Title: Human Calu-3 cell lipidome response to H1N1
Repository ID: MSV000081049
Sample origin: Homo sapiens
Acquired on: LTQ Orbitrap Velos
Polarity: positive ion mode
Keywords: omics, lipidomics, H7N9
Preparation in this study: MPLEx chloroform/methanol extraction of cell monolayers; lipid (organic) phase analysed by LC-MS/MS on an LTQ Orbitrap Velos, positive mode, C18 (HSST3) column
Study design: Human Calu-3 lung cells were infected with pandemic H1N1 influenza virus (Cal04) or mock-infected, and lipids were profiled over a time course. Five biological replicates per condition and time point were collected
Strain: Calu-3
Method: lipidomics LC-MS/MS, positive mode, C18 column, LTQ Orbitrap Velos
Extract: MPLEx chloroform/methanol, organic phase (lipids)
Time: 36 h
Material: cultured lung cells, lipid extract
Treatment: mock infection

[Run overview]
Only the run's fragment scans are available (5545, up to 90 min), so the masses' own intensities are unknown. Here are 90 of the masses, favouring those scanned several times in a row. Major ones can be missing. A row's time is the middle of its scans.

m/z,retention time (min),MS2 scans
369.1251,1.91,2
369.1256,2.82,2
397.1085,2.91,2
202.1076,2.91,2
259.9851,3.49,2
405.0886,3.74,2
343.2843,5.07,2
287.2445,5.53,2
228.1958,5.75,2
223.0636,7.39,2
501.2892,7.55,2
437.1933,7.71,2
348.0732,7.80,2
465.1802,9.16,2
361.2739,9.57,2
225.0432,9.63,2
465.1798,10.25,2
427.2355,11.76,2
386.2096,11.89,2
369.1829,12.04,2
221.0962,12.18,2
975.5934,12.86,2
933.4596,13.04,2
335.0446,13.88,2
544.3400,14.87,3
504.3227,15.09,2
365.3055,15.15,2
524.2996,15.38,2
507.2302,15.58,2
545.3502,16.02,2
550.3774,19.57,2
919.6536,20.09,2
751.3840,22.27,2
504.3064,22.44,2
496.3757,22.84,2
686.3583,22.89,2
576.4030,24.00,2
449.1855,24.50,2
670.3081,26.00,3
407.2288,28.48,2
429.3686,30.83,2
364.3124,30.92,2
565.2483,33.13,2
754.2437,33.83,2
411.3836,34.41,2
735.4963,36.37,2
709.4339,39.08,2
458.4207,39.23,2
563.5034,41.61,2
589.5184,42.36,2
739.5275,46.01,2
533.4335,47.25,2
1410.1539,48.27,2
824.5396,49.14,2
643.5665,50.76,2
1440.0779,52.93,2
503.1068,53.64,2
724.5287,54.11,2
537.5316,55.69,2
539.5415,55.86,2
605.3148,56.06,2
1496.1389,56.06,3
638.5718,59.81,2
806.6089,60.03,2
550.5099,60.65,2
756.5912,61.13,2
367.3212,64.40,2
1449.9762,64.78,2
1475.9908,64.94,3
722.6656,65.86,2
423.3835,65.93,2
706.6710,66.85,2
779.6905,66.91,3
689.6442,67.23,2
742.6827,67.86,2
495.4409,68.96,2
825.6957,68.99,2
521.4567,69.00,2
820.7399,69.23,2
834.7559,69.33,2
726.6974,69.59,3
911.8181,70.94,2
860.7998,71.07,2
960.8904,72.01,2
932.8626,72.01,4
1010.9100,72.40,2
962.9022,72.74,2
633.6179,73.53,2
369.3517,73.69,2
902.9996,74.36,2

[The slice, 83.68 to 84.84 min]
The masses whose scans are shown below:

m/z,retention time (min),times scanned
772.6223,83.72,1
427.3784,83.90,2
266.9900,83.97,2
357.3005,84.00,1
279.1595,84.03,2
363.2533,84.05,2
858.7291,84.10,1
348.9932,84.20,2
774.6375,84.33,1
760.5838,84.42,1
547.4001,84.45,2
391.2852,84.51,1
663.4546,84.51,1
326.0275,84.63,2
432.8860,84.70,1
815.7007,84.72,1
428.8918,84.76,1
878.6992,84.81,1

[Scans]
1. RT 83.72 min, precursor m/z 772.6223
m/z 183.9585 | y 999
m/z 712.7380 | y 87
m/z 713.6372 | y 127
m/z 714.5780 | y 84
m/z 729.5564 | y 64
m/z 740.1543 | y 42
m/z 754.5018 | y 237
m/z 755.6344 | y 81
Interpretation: Best ion formula, uncertain: C44H87NO7P+.

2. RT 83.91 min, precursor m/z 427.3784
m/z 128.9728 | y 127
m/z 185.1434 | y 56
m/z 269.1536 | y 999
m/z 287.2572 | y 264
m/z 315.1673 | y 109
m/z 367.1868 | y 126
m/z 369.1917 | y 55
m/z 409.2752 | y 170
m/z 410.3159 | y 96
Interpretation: Best ion formula, uncertain: C26H51O4+. Some main peaks are unassigned, so the spectrum may be mixed.

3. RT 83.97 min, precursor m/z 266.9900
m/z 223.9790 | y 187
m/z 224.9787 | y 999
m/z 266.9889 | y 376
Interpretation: Likely inorganic or metal-containing ion. (p = 0.80)

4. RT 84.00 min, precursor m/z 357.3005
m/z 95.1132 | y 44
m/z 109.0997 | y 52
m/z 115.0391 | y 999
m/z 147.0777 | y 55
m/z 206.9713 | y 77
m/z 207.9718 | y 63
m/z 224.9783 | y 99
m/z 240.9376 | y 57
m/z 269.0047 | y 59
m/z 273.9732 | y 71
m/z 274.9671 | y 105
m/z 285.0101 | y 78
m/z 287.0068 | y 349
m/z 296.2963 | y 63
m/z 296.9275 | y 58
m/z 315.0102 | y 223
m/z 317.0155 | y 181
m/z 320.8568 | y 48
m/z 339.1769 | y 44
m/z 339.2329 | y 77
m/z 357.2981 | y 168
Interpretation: Ion C21H41O4+, likely [M+H]+ of C21H40O4; structure open. (p = 0.80). Class: Fatty Acyls.
Structure candidates for C21H40O4 [M+H]+, most likely first:
5-hexadecoxy-5-oxopentanoic acid, CCCCCCCCCCCCCCCCOC(=O)CCCC(=O)O (13%)
bis(2-ethylhexyl) pentanedioate, CCCCC(CC)COC(=O)CCCC(=O)OCC(CC)CCCC (7%)
none of these (80%)
Assigned peaks:
115.0391 C5H7O3+
357.2981 C21H41O4+ (precursor)

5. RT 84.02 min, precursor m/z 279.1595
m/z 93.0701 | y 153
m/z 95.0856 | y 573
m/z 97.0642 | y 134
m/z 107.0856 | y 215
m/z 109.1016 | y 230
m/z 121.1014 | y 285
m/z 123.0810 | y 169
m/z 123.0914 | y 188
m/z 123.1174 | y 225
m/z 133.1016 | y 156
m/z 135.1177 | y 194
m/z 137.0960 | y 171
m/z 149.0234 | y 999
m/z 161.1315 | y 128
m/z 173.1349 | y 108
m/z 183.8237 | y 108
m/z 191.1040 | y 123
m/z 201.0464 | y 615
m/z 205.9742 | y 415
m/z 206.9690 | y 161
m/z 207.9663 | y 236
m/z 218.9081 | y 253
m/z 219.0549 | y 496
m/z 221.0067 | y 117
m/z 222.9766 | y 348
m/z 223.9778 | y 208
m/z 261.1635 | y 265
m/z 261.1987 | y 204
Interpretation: Ion C16H23O4+, likely [M+H]+ of C16H22O4; structure open.

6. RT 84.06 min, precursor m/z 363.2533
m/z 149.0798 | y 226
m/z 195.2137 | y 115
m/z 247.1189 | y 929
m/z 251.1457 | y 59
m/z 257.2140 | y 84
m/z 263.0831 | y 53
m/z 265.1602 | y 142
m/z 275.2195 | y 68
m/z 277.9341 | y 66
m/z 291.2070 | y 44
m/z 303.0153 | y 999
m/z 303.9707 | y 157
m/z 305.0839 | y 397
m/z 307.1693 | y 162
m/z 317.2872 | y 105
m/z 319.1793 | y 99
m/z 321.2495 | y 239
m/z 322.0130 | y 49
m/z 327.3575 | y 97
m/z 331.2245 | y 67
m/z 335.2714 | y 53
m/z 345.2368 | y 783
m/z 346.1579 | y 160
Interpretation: Best ion formula, uncertain: C22H35O4+. Some main peaks are unassigned, so the spectrum may be mixed.

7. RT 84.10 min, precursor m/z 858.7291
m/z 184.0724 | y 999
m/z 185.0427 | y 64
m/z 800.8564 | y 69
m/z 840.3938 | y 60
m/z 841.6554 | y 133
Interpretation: ether phosphatidylcholine; PC O-42:1; C50H100NO7P; [M+H]+.
Assigned peaks:
184.0724 C5H15NO4P+

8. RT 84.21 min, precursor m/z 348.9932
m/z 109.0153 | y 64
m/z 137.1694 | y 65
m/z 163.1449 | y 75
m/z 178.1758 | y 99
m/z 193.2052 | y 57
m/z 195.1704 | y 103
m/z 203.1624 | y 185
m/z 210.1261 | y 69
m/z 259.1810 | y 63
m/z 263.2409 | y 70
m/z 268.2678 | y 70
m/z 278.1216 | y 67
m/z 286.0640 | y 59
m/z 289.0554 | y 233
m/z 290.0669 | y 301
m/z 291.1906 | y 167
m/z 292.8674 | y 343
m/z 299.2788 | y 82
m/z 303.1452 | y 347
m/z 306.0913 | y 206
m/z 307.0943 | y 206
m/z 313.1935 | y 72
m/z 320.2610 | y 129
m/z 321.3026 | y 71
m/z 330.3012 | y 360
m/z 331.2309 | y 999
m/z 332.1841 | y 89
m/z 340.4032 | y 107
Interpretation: Likely inorganic or metal-containing ion. This scan alone may not settle the call. (p = 0.78)

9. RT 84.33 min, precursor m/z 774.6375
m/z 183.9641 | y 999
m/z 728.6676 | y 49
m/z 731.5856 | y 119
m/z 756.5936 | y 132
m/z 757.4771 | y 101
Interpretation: Probably PC O-36:1, C44H88NO7P, as [M+H]+. This scan alone may not settle the call. (p = 0.71).
Assigned peaks:
183.9641 C2H3NO7P+

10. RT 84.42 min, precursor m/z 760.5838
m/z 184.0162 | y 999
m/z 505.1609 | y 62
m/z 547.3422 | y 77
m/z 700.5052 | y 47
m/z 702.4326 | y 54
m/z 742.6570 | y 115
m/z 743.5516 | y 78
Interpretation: Probably PC 34:1, C42H82NO8P, as [M+H]+. This scan alone may not settle the call. (p = 0.79).
Assigned peaks:
184.0162 C7H7NO3P+

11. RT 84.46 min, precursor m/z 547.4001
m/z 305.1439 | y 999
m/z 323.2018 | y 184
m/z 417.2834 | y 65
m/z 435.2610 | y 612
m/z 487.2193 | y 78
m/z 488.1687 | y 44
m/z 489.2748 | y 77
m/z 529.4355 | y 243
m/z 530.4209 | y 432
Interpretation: Composition C33H55O6+; not identified further. This scan alone may not settle the call. Some main peaks are unassigned, so the spectrum may be mixed.

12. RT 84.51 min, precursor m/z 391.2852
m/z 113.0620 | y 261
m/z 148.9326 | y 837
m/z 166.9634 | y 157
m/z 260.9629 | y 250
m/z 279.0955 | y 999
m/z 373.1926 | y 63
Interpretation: Best ion formula, uncertain: C24H39O4+. This scan alone may not settle the call. Some main peaks are unassigned, so the spectrum may be mixed.

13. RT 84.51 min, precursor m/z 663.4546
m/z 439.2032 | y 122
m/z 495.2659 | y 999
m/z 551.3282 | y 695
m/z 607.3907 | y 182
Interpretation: [M+H]+ of C42H63O4P, probably Tris(2,4-di-tert-butylphenyl)phosphate, CC(C)(C)c1ccc(OP(=O)(Oc2ccc(C(C)(C)C)cc2C(C)(C)C)Oc2ccc(C(C)(C)C)cc2C(C)(C)C)c(C(C)(C)C)c1. (p = 0.80). Class: Organic phosphoric acids and derivatives.
Structure candidates for C42H63O4P [M+H]+, most likely first:
Tris(2,4-di-tert-butylphenyl)phosphate, CC(C)(C)c1ccc(OP(=O)(Oc2ccc(C(C)(C)C)cc2C(C)(C)C)Oc2ccc(C(C)(C)C)cc2C(C)(C)C)c(C(C)(C)C)c1 (80%)
tris(3,5-ditert-butylphenyl) phosphate, CC(C)(C)c1cc(OP(=O)(Oc2cc(C(C)(C)C)cc(C(C)(C)C)c2)Oc2cc(C(C)(C)C)cc(C(C)(C)C)c2)cc(C(C)(C)C)c1 (4%)
none of these (16%)
Assigned peaks:
439.2032 C26H32O4P+
495.2659 C30H40O4P+
551.3282 C34H48O4P+
607.3907 C38H56O4P+ (C4H8 lost)

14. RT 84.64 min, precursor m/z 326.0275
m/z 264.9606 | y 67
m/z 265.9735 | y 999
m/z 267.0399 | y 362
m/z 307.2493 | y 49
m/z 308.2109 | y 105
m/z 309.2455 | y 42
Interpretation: Likely inorganic or metal-containing ion. This scan alone may not settle the call. (p = 0.78)

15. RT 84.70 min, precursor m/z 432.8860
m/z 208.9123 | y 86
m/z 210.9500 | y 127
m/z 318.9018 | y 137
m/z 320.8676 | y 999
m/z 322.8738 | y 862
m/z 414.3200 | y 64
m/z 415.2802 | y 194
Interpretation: Likely inorganic or metal-containing ion. This scan alone may not settle the call. (p = 0.77)

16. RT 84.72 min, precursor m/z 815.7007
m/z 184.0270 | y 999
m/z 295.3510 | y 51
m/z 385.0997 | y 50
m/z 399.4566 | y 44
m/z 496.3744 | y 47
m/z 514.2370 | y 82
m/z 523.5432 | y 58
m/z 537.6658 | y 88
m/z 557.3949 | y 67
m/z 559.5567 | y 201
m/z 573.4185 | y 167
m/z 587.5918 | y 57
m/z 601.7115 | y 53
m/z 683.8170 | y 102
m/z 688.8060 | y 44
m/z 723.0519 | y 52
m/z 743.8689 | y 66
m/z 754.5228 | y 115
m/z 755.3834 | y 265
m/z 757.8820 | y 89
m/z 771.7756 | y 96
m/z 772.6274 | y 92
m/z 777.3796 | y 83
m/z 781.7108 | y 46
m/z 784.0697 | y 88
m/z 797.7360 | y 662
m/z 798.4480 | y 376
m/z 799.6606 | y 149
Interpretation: Best ion formula, uncertain: C47H96N2O6P+.

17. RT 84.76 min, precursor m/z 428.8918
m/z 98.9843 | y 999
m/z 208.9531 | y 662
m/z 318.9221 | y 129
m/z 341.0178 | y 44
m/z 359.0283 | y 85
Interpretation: Composition C9H16Cl6O4P+; not identified further.

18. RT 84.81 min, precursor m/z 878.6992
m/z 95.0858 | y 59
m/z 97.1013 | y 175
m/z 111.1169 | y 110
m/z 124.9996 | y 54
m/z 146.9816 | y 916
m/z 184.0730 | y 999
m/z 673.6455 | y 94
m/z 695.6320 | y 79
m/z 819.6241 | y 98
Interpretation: Small ions: 111.1169 C8H15+, 97.1013 C7H13+, 95.0858 C7H11+.

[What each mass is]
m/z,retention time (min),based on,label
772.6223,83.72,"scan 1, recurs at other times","tentatively C44H87NO7P+ (perhaps background, or a peak's tail)"
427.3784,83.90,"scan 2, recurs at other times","tentatively C26H51O4+ (the spectrum may be mixed) (perhaps background, or a peak's tail)"
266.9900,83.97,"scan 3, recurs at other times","probably an inorganic or metal-containing ion (perhaps background, or a peak's tail)"
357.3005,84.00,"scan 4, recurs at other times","probably C21H40O4 [M+H]+ (perhaps background, or a peak's tail)"
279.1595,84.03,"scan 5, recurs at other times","probably C16H22O4 [M+H]+ (perhaps background, or a peak's tail)"
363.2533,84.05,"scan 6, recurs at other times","tentatively C22H35O4+ (the spectrum may be mixed) (perhaps background, or a peak's tail)"
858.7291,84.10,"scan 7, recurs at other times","PC O-42:1, C50H100NO7P [M+H]+ (perhaps background, or a peak's tail)"
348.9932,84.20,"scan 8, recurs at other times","probably an inorganic or metal-containing ion (perhaps background, or a peak's tail)"
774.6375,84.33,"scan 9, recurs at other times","likely PC O-36:1, C44H88NO7P [M+H]+ (perhaps background, or a peak's tail)"
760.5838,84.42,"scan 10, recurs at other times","likely PC 34:1, C42H82NO8P [M+H]+ (perhaps background, or a peak's tail)"
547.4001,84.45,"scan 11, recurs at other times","probably C33H55O6+ (the spectrum may be mixed) (perhaps background, or a peak's tail)"
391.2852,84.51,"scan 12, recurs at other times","tentatively C24H39O4+ (the spectrum may be mixed) (perhaps background, or a peak's tail)"
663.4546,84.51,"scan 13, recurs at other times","likely Tris(2,4-di-tert-butylphenyl)phosphate, C42H63O4P [M+H]+, usually a lab contaminant (perhaps background, or a peak's tail)"
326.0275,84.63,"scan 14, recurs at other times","probably an inorganic or metal-containing ion (perhaps background, or a peak's tail)"
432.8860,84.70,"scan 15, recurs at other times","probably an inorganic or metal-containing ion (perhaps background, or a peak's tail)"
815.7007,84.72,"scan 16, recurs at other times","tentatively C47H96N2O6P+ (perhaps background, or a peak's tail)"
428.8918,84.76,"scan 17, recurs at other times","probably C9H16Cl6O4P+ (perhaps background, or a peak's tail)"
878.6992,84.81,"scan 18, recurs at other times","unlabelled (perhaps background, or a peak's tail)"